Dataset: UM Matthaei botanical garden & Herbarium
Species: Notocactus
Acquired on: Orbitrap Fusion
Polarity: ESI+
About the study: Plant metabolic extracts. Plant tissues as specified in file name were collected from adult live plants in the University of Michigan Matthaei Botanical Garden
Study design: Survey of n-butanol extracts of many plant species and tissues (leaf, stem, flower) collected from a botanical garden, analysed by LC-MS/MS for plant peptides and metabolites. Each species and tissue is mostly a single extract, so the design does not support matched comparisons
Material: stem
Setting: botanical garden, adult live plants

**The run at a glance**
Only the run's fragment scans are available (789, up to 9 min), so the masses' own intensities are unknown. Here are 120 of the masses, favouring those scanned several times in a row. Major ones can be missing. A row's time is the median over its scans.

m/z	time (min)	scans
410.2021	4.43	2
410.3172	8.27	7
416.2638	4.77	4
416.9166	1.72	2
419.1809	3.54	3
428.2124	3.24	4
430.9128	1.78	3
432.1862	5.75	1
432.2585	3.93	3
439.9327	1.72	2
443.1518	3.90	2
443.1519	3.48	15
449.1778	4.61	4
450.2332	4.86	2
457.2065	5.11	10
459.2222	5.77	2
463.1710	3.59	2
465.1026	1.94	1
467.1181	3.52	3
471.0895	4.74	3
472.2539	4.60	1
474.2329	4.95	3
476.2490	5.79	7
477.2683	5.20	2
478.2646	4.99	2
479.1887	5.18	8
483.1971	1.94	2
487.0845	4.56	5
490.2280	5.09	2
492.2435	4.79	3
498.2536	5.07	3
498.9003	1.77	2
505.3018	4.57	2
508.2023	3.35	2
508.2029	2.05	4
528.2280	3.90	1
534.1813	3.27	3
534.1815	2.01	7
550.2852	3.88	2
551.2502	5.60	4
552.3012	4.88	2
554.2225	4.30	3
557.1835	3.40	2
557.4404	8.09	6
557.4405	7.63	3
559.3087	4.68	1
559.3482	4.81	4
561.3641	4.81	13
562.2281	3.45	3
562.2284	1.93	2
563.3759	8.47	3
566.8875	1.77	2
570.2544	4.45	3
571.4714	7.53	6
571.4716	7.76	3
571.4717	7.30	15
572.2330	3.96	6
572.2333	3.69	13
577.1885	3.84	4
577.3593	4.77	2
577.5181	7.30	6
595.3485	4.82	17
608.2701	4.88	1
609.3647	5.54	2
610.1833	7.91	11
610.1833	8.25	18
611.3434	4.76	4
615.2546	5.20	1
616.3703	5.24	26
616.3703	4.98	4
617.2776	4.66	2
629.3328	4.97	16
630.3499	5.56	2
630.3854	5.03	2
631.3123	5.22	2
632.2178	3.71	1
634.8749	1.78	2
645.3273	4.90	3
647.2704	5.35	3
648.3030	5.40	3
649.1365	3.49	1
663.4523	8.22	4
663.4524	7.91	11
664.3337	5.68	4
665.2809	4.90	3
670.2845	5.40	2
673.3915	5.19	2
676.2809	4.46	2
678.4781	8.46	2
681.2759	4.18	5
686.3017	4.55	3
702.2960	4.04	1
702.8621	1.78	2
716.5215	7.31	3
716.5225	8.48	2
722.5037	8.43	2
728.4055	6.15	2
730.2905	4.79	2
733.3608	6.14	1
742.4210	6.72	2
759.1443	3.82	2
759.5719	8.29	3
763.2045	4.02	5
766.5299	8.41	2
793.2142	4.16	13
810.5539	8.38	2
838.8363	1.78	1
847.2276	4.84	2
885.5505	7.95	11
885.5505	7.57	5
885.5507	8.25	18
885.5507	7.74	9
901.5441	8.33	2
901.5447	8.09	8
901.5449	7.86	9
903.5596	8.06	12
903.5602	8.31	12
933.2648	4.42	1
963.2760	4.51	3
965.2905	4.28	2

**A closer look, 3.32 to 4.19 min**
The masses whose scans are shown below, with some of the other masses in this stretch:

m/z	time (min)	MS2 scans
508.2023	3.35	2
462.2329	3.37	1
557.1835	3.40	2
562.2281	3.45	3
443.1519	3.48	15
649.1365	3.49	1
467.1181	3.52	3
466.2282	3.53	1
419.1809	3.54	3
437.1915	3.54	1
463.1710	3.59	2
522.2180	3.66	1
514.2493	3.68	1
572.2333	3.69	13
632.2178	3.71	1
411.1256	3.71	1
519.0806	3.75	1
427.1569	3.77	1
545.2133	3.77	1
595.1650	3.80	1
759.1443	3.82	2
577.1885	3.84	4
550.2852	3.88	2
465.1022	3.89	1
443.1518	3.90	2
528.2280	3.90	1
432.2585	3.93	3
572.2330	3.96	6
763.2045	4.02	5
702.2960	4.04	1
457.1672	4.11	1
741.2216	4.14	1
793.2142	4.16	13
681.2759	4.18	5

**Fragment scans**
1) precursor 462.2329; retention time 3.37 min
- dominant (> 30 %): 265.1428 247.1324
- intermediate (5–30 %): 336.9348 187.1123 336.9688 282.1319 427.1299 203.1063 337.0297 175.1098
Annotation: Ion C21H36NO10+, likely [M+NH4]+ of C21H32O10; structure open. Confidence 0.91. Likely class: Prenol lipids.
Assigned peaks:
187.1123 = C13H15O+
203.1063 = C13H15O2+
247.1324 = C15H19O3+
265.1428 = C15H21O4+
Possible structures for C21H32O10 [M+NH4]+ (probability):
33% dihydrophaseic acid 4-O-glucoside, CC(C=CC1(O)C2(C)COC1(C)CC(OC1OC(CO)C(O)C(O)C1O)C2)=CC(=O)O
11% CC1C2(OC3OC(CO)C(O)C(O)C3O)CC34CC(=O)OC3(CC(O)C4C)C1(C)CO2
56% none of these

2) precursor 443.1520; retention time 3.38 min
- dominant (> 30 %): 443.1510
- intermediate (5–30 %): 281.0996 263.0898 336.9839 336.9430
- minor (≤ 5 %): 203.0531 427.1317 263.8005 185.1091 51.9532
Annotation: Ion C18H28NaO11+, likely [M+Na]+ of C18H28O11; structure open. Confidence 0.84.
Assigned peaks:
203.0531 = C6H12NaO6+
263.0898 = C12H16NaO5+
281.0996 = C12H18NaO6+
443.1510 = C18H28NaO11+ (precursor)
Possible structures for C18H28O11 [M+Na]+ (probability):
39% COC(=O)C1=COC(OC)C2C(C)OC(OC3OC(CO)C(O)C(O)C3O)CC12
61% none of these

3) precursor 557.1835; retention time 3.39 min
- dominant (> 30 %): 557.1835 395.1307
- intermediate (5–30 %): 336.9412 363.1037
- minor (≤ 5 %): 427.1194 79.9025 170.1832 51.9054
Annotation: Tentative composition C23H34NaO14+. Confidence 0.71.
Assigned peaks:
363.1037 = C16H20NaO8+
395.1307 = C17H24NaO9+
427.1194 = C17H24NaO11+
557.1835 = C23H34NaO14+ (precursor)

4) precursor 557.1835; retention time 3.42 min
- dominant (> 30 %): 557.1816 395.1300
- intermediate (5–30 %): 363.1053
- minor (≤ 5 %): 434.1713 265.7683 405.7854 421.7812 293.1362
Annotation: Tentative composition C23H34NaO14+. Confidence 0.71.
Assigned peaks:
293.1362 = C14H22NaO5+
363.1053 = C16H20NaO8+
395.1300 = C17H24NaO9+
557.1816 = C23H34NaO14+ (precursor)

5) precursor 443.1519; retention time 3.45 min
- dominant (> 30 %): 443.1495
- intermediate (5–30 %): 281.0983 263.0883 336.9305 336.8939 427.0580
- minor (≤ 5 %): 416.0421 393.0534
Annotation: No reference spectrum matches. No formula scored well. Losses from the precursor: C6H10O5 to 281.0983, C6H12O6 to 263.0883.

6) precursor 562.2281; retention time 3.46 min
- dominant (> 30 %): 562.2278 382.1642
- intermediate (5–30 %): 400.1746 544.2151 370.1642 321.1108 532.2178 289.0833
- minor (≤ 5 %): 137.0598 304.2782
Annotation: Ion C28H36NO11+, likely [M+H]+ of C28H35NO11; structure open. Confidence 0.89.
Assigned peaks:
137.0598 = C8H9O2+
321.1108 = C20H17O4+
370.1642 = C21H24NO5+
382.1642 = C22H24NO5+
400.1746 = C22H26NO6+
532.2178 = C27H34NO10+ (loss of CH2O)
562.2278 = C28H36NO11+ (precursor)

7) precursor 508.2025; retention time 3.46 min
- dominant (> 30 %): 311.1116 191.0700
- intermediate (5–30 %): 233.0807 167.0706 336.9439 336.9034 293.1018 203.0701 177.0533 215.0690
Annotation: Ion C21H34NO13+, likely [M+NH4]+ of C21H30O13; structure open. Confidence 0.94.
Assigned peaks:
167.0706 = C9H11O3+
191.0700 = C11H11O3+
203.0701 = C12H11O3+
233.0807 = C13H13O4+
311.1116 = C15H19O7+

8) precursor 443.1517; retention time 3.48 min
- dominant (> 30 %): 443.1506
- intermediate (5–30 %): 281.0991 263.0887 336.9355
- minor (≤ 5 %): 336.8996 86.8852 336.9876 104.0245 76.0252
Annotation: Ion C18H28NaO11+, likely [M+Na]+ of C18H28O11; structure open. A better scan would help confirm this. Confidence 0.92.
Assigned peaks:
263.0887 = C12H16NaO5+
281.0991 = C12H18NaO6+
443.1506 = C18H28NaO11+ (precursor)
Possible structures for C18H28O11 [M+Na]+ (probability):
8% COC(=O)C1=COC(OC2OC(CO)C(O)C(O)C2O)C2C(C)(O)CC(O)C12C (in silico)
4% COC(=O)C1=C2CC(O)C(C)C2C(OC2OC(CO)C(O)C(O)C2O)OC1OC
88% none of these

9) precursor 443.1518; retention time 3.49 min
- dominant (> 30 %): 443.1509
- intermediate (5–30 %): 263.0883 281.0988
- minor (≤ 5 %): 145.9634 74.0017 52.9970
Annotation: Tentative composition C18H28NaO11+. Confidence 0.81.
Assigned peaks:
263.0883 = C12H16NaO5+
281.0988 = C12H18NaO6+
443.1509 = C18H28NaO11+ (precursor)

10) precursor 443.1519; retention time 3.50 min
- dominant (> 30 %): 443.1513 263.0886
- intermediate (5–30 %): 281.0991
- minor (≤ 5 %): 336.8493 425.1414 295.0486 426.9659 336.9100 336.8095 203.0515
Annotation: Tentatively COC(=O)C1=COC(OC2OC(CO)C(O)C(O)C2O)C2C(C)OC(OC)CC12 or a related isomer (C18H28O11, [M+Na]+). A better scan would help confirm this. Confidence 0.63.
Assigned peaks:
263.0886 = C12H16NaO5+
281.0991 = C12H18NaO6+
425.1414 = C18H26NaO10+ (loss of H2O)
443.1513 = C18H28NaO11+ (precursor)

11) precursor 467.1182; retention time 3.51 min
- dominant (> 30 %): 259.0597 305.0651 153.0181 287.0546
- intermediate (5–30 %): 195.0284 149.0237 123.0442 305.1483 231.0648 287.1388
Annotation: Neutral formula C21H22O12 ([M+H]+); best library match Taxifolin 7-glucoside, SMILES O=C1c2c(O)cc(OC3OC(CO)C(O)C(O)C3O)cc2OC(c2ccc(O)c(O)c2)C1O. A positional isomer or stereoisomer could give the same spectrum. Compound class: Flavonoids.
Assigned peaks:
123.0442 = C7H7O2+
149.0237 = C8H5O3+
153.0181 = C7H5O4+
195.0284 = C9H7O5+
231.0648 = C13H11O4+
259.0597 = C14H11O5+
287.0546 = C15H11O6+
305.0651 = C15H13O7+

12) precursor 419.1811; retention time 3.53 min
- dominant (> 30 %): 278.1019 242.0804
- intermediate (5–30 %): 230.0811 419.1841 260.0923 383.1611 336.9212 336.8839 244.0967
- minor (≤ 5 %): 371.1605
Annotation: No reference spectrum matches. Tentative formulas, best first: C21H27N2O7+ 0.63. Top candidate: [M+H]+ of C21H26N2O7. If C21H27N2O7+: assigned ions: 383.1611 C21H23N2O5+, 371.1605 C20H23N2O5+, 278.1019 C14H16NO5+, 260.0923 C14H14NO4+, 244.0967 C14H14NO3+, 242.0804 C14H12NO3+, 230.0811 C13H12NO3+.

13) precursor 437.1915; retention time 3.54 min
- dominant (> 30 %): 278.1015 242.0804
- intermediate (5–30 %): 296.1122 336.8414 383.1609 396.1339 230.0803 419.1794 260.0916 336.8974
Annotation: Tentative composition C21H29N2O8+. Confidence 0.58.
Assigned peaks:
230.0803 = C13H12NO3+
242.0804 = C14H12NO3+
260.0916 = C14H14NO4+
278.1015 = C14H16NO5+
296.1122 = C14H18NO6+
383.1609 = C21H23N2O5+ (loss of 3 H2O)

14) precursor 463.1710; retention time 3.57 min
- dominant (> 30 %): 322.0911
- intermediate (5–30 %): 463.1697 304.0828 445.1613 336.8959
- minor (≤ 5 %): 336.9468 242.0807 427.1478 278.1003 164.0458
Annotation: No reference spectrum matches. Tentative formulas, best first: C22H27N2O9+ 0.84. Top candidate: [M+H]+ of C22H26N2O9. If C22H27N2O9+: peaks explained: 445.1613 C22H25N2O8+, 322.0911 C15H16NO7+, 304.0828 C15H14NO6+. Losses from the precursor: H2O to 445.1613.

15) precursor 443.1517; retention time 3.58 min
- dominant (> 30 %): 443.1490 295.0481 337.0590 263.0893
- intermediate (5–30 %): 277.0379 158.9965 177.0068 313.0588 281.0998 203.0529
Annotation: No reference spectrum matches. No formula scored well. Losses from the precursor: C6H10O5 to 281.0998, C6H12O6 to 263.0893.

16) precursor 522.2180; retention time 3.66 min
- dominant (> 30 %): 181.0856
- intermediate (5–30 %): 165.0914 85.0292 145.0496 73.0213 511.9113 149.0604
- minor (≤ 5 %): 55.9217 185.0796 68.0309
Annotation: Ion C22H36NO13+, likely [M+NH4]+ of C22H32O13; structure open. Confidence 0.96.
Assigned peaks:
85.0292 = C4H5O2+
145.0496 = C6H9O4+
149.0604 = C9H9O2+
165.0914 = C10H13O2+
181.0856 = C10H13O3+

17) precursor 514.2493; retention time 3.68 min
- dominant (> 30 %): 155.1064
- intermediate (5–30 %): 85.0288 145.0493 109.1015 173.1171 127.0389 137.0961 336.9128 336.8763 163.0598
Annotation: Ion C21H40NO13+, likely [M+NH4]+ of C21H36O13; structure open. Confidence 0.99.
Assigned peaks:
85.0288 = C4H5O2+
109.1015 = C8H13+
127.0389 = C6H7O3+
137.0961 = C9H13O+
145.0493 = C6H9O4+
155.1064 = C9H15O2+
163.0598 = C6H11O5+
173.1171 = C9H17O3+

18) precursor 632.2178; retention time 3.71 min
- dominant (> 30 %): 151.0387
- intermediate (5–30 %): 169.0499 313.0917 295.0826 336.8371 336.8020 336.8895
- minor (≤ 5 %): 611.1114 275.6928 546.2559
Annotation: Ion C27H38NO16+, likely [M+NH4]+ of C27H34O16; structure open. Confidence 0.97. Likely class: Tannins.
Assigned peaks:
151.0387 = C8H7O3+
169.0499 = C8H9O4+
295.0826 = C14H15O7+
313.0917 = C14H17O8+

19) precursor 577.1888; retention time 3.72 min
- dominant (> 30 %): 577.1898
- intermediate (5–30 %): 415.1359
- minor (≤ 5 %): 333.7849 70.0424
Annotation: Composition C26H34NaO13+; not identified further. Confidence 0.91.
Assigned peaks:
415.1359 = C20H24NaO8+
577.1898 = C26H34NaO13+ (precursor)

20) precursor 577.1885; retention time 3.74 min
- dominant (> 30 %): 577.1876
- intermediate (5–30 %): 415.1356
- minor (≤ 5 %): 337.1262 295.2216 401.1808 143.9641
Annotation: Composition C26H34NaO13+; not identified further. Confidence 0.95.
Assigned peaks:
337.1262 = C15H22NaO7+
401.1808 = C19H29O9+
415.1356 = C20H24NaO8+
577.1876 = C26H34NaO13+ (precursor)

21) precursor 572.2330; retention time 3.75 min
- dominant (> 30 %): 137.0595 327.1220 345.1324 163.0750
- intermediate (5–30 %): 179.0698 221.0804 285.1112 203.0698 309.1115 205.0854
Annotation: Ion C26H38NO13+, likely [M+NH4]+ of C26H34O13; structure open. Confidence 0.96.
Assigned peaks:
137.0595 = C8H9O2+
163.0750 = C10H11O2+
179.0698 = C10H11O3+
203.0698 = C12H11O3+
205.0854 = C12H13O3+
221.0804 = C12H13O4+
285.1112 = C17H17O4+
309.1115 = C19H17O4+
345.1324 = C19H21O6+

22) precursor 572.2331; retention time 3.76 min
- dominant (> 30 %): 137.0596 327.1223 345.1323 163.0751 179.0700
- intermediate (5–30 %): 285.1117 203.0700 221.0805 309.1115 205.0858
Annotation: Ion C26H38NO13+, likely [M+NH4]+ of C26H34O13; structure open. Confidence 0.98. Likely class: Lignan glycosides.
Assigned peaks:
137.0596 = C8H9O2+
163.0751 = C10H11O2+
179.0700 = C10H11O3+
203.0700 = C12H11O3+
205.0858 = C12H13O3+
221.0805 = C12H13O4+
285.1117 = C17H17O4+
309.1115 = C19H17O4+
345.1323 = C19H21O6+

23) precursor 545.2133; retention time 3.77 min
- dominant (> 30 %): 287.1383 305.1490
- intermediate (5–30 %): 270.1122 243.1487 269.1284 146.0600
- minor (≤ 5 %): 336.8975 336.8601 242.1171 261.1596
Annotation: Ion C27H33N2O10+, likely [M+H]+ of C27H32N2O10; structure open. A better scan would help confirm this. Confidence 0.84.
Assigned peaks:
146.0600 = C9H8NO+
243.1487 = C15H19N2O+
269.1284 = C16H17N2O2+
270.1122 = C16H16NO3+
287.1383 = C16H19N2O3+
305.1490 = C16H21N2O4+

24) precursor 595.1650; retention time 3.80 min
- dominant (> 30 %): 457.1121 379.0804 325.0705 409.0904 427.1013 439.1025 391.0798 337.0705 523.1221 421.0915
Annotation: Level 2: Vicenin 2 | C27H30O15 | [M+H]+ | O=c1cc(-c2ccc(O)cc2)oc2c(C3OC(CO)C(O)C(O)C3O)c(O)c(C3OC(CO)C(O)C(O)C3O)c(O)c12. Compound class: Phenylpropanoids and polyketides / Flavonoids.
Assigned peaks:
325.0705 = C18H13O6+
337.0705 = C19H13O6+
427.1013 = C22H19O9+
457.1121 = C23H21O10+
523.1221 = C27H23O11+

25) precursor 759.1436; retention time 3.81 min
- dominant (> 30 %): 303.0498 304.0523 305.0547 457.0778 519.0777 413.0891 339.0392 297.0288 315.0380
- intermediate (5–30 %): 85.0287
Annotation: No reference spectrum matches. Tentative formulas, best first: C31H35O20S+ 0.09. By mass alone: 85.0287 C4H5O2+.

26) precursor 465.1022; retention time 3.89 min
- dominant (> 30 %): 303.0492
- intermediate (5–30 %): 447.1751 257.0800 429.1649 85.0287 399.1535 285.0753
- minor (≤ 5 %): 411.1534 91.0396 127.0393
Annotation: [M+H]+ of C21H20O12. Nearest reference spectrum Hyperoside, O=c1c(OC2OC(CO)C(O)C(O)C2O)c(-c2ccc(O)c(O)c2)oc2cc(O)cc(O)c12; the fit is partial, so an isomer is as likely. Could also be Isoquercitroside (O=c1c(OC2OC(C(O)CO)C(O)C2O)c(-c2ccc(O)c(O)c2)oc2cc(O)cc(O)c12). Class: Phenylpropanoids and polyketides / Flavonoids.
Assigned peaks:
85.0287 = C4H5O2+
91.0396 = C3H7O3+
127.0393 = C6H7O3+
303.0492 = C15H11O7+

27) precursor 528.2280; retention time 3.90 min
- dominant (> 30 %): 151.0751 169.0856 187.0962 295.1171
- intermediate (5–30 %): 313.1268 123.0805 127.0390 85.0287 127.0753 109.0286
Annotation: Ion C21H38NO14+, likely [M+NH4]+ of C21H34O14; structure open. Confidence 0.99. Likely class: Prenol lipids.
Assigned peaks:
85.0287 = C4H5O2+
109.0286 = C6H5O2+
123.0805 = C8H11O+
127.0390 = C6H7O3+
127.0753 = C7H11O2+
151.0751 = C9H11O2+
169.0856 = C9H13O3+
187.0962 = C9H15O4+

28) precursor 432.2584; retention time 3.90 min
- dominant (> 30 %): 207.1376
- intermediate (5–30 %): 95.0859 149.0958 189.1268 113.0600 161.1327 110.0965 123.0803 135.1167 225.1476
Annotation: Ion C21H38NO8+, likely [M+NH4]+ of C21H34O8; structure open. Confidence 0.94.
Assigned peaks:
95.0859 = C7H11+
113.0600 = C6H9O2+
123.0803 = C8H11O+
135.1167 = C10H15+
149.0958 = C10H13O+
161.1327 = C12H17+
189.1268 = C13H17O+
207.1376 = C13H19O2+
225.1476 = C13H21O3+

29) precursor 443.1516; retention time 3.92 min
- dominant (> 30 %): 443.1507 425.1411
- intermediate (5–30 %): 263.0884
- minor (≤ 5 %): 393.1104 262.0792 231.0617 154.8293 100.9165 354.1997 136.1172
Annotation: Tentative composition C18H28NaO11+. A better scan would help confirm this. Confidence 0.72.
Assigned peaks:
263.0884 = C12H16NaO5+
425.1411 = C18H26NaO10+ (loss of H2O)
443.1507 = C18H28NaO11+ (precursor)

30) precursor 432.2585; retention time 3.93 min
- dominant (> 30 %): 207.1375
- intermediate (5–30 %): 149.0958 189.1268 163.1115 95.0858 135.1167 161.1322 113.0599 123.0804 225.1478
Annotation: Ion C21H38NO8+, likely [M+NH4]+ of C21H34O8; structure open. Confidence 0.95.
Assigned peaks:
95.0858 = C7H11+
113.0599 = C6H9O2+
123.0804 = C8H11O+
135.1167 = C10H15+
149.0958 = C10H13O+
161.1322 = C12H17+
163.1115 = C11H15O+
189.1268 = C13H17O+
207.1375 = C13H19O2+
225.1478 = C13H21O3+

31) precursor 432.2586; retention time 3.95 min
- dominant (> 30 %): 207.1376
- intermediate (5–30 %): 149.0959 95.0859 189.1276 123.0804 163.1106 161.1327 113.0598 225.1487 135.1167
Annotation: Ion C21H38NO8+, likely [M+NH4]+ of C21H34O8; structure open. Confidence 0.95.
Assigned peaks:
95.0859 = C7H11+
113.0598 = C6H9O2+
123.0804 = C8H11O+
135.1167 = C10H15+
149.0959 = C10H13O+
161.1327 = C12H17+
189.1276 = C13H17O+
207.1376 = C13H19O2+
225.1487 = C13H21O3+

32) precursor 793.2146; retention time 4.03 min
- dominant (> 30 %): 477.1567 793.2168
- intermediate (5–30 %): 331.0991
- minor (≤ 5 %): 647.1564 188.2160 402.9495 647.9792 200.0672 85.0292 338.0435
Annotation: [M+Na]+ of C34H42O20: Typhaneoside, COc1cc(-c2oc3cc(O)cc(O)c3c(=O)c2OC2OC(COC3OC(C)C(O)C(O)C3O)C(O)C(O)C2OC2OC(C)C(O)C(O)C2O)ccc1O, or an isomer much like it. Confidence 0.99. Likely class: Flavonoids.
Assigned peaks:
331.0991 = C12H20NaO9+
647.1564 = C28H32NaO16+
793.2168 = C34H42NaO20+ (precursor)

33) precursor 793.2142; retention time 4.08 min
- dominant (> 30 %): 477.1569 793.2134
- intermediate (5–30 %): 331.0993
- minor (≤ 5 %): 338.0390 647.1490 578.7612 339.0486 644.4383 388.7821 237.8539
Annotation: [M+Na]+ of C34H42O20: Typhaneoside, COc1cc(-c2oc3cc(O)cc(O)c3c(=O)c2OC2OC(COC3OC(C)C(O)C(O)C3O)C(O)C(O)C2OC2OC(C)C(O)C(O)C2O)ccc1O, or an isomer much like it. Confidence 1.00. Likely class: Flavonoids.
Assigned peaks:
331.0993 = C12H20NaO9+
647.1490 = C26H31O19+
793.2134 = C34H42NaO20+ (precursor)

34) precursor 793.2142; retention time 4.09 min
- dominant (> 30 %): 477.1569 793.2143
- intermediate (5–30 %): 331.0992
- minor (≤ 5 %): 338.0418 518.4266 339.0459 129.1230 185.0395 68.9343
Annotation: [M+Na]+ of C34H42O20: Typhaneoside, COc1cc(-c2oc3cc(O)cc(O)c3c(=O)c2OC2OC(COC3OC(C)C(O)C(O)C3O)C(O)C(O)C2OC2OC(C)C(O)C(O)C2O)ccc1O, or an isomer much like it. Confidence 1.00. Likely class: Flavonoids.
Assigned peaks:
331.0992 = C12H20NaO9+
793.2143 = C34H42NaO20+ (precursor)

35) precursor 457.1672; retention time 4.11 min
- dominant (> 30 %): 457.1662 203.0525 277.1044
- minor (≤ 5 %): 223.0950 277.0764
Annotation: Tentative composition C19H30NaO11+. Confidence 0.81.
Assigned peaks:
203.0525 = C6H12NaO6+
223.0950 = C10H16NaO4+
277.0764 = C7H17O11+
277.1044 = C13H18NaO5+
457.1662 = C19H30NaO11+ (precursor)

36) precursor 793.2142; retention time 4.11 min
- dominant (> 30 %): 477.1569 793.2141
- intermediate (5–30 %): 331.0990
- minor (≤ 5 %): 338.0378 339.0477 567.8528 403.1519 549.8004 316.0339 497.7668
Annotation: [M+Na]+ of C34H42O20: Typhaneoside, COc1cc(-c2oc3cc(O)cc(O)c3c(=O)c2OC2OC(COC3OC(C)C(O)C(O)C3O)C(O)C(O)C2OC2OC(C)C(O)C(O)C2O)ccc1O, or an isomer much like it. Confidence 1.00. Likely class: Flavonoids.
Assigned peaks:
331.0990 = C12H20NaO9+
793.2141 = C34H42NaO20+ (precursor)

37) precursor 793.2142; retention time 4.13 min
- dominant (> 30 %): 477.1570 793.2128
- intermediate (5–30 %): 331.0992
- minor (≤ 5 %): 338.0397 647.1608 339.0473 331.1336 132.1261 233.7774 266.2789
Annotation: [M+Na]+ of C34H42O20: Typhaneoside, COc1cc(-c2oc3cc(O)cc(O)c3c(=O)c2OC2OC(COC3OC(C)C(O)C(O)C3O)C(O)C(O)C2OC2OC(C)C(O)C(O)C2O)ccc1O, or an isomer much like it. Confidence 1.00. Likely class: Flavonoids.
Assigned peaks:
331.0992 = C12H20NaO9+
793.2128 = C34H42NaO20+ (precursor)

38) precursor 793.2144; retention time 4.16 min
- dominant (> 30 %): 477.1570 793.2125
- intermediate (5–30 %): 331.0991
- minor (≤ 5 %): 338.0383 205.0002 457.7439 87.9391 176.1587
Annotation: [M+Na]+ of C34H42O20: Typhaneoside, COc1cc(-c2oc3cc(O)cc(O)c3c(=O)c2OC2OC(COC3OC(C)C(O)C(O)C3O)C(O)C(O)C2OC2OC(C)C(O)C(O)C2O)ccc1O, or an isomer much like it. Confidence 1.00. Likely class: Flavonoids.
Assigned peaks:
331.0991 = C12H20NaO9+
793.2125 = C34H42NaO20+ (precursor)

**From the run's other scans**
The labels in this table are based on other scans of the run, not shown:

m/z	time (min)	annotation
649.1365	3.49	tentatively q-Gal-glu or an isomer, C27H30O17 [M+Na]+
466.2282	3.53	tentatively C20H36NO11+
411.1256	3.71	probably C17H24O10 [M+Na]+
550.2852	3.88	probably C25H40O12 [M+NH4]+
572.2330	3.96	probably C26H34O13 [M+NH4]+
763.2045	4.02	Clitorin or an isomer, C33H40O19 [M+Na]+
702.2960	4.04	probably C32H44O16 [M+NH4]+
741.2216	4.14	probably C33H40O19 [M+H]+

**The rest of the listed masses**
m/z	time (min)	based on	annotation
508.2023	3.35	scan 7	probably C21H30O13 [M+NH4]+
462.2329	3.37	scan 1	probably C21H32O10 [M+NH4]+
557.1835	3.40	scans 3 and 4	tentatively C23H34NaO14+
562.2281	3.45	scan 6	probably C28H35NO11 [M+H]+
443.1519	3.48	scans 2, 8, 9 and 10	tentatively COC(=O)C1=COC(OC2OC(CO)C(O)C(O)C2O)C2C(C)OC(OC)CC12 or an isomer, C18H28O11 [M+Na]+
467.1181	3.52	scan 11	putatively Taxifolin 7-glucoside or an isomer, C21H22O12 [M+H]+
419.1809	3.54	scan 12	unknown
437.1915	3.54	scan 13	tentatively C21H29N2O8+
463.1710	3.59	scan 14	unknown
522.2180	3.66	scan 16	probably C22H32O13 [M+NH4]+
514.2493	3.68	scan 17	probably C21H36O13 [M+NH4]+
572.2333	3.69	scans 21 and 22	probably C26H34O13 [M+NH4]+
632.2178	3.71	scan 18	probably C27H34O16 [M+NH4]+
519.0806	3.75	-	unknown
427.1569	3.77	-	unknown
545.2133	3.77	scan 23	probably C27H32N2O10 [M+H]+
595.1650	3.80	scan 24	putatively Vicenin 2, C27H30O15 [M+H]+
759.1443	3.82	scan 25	unknown
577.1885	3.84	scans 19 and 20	C26H34NaO13+
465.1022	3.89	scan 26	tentatively Hyperoside or an isomer, C21H20O12 [M+H]+
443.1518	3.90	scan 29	tentatively C18H28NaO11+
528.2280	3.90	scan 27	probably C21H34O14 [M+NH4]+
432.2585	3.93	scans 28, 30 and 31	probably C21H34O8 [M+NH4]+
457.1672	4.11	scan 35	tentatively C19H30NaO11+
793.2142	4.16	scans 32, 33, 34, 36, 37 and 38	Typhaneoside or an isomer, C34H42O20 [M+Na]+
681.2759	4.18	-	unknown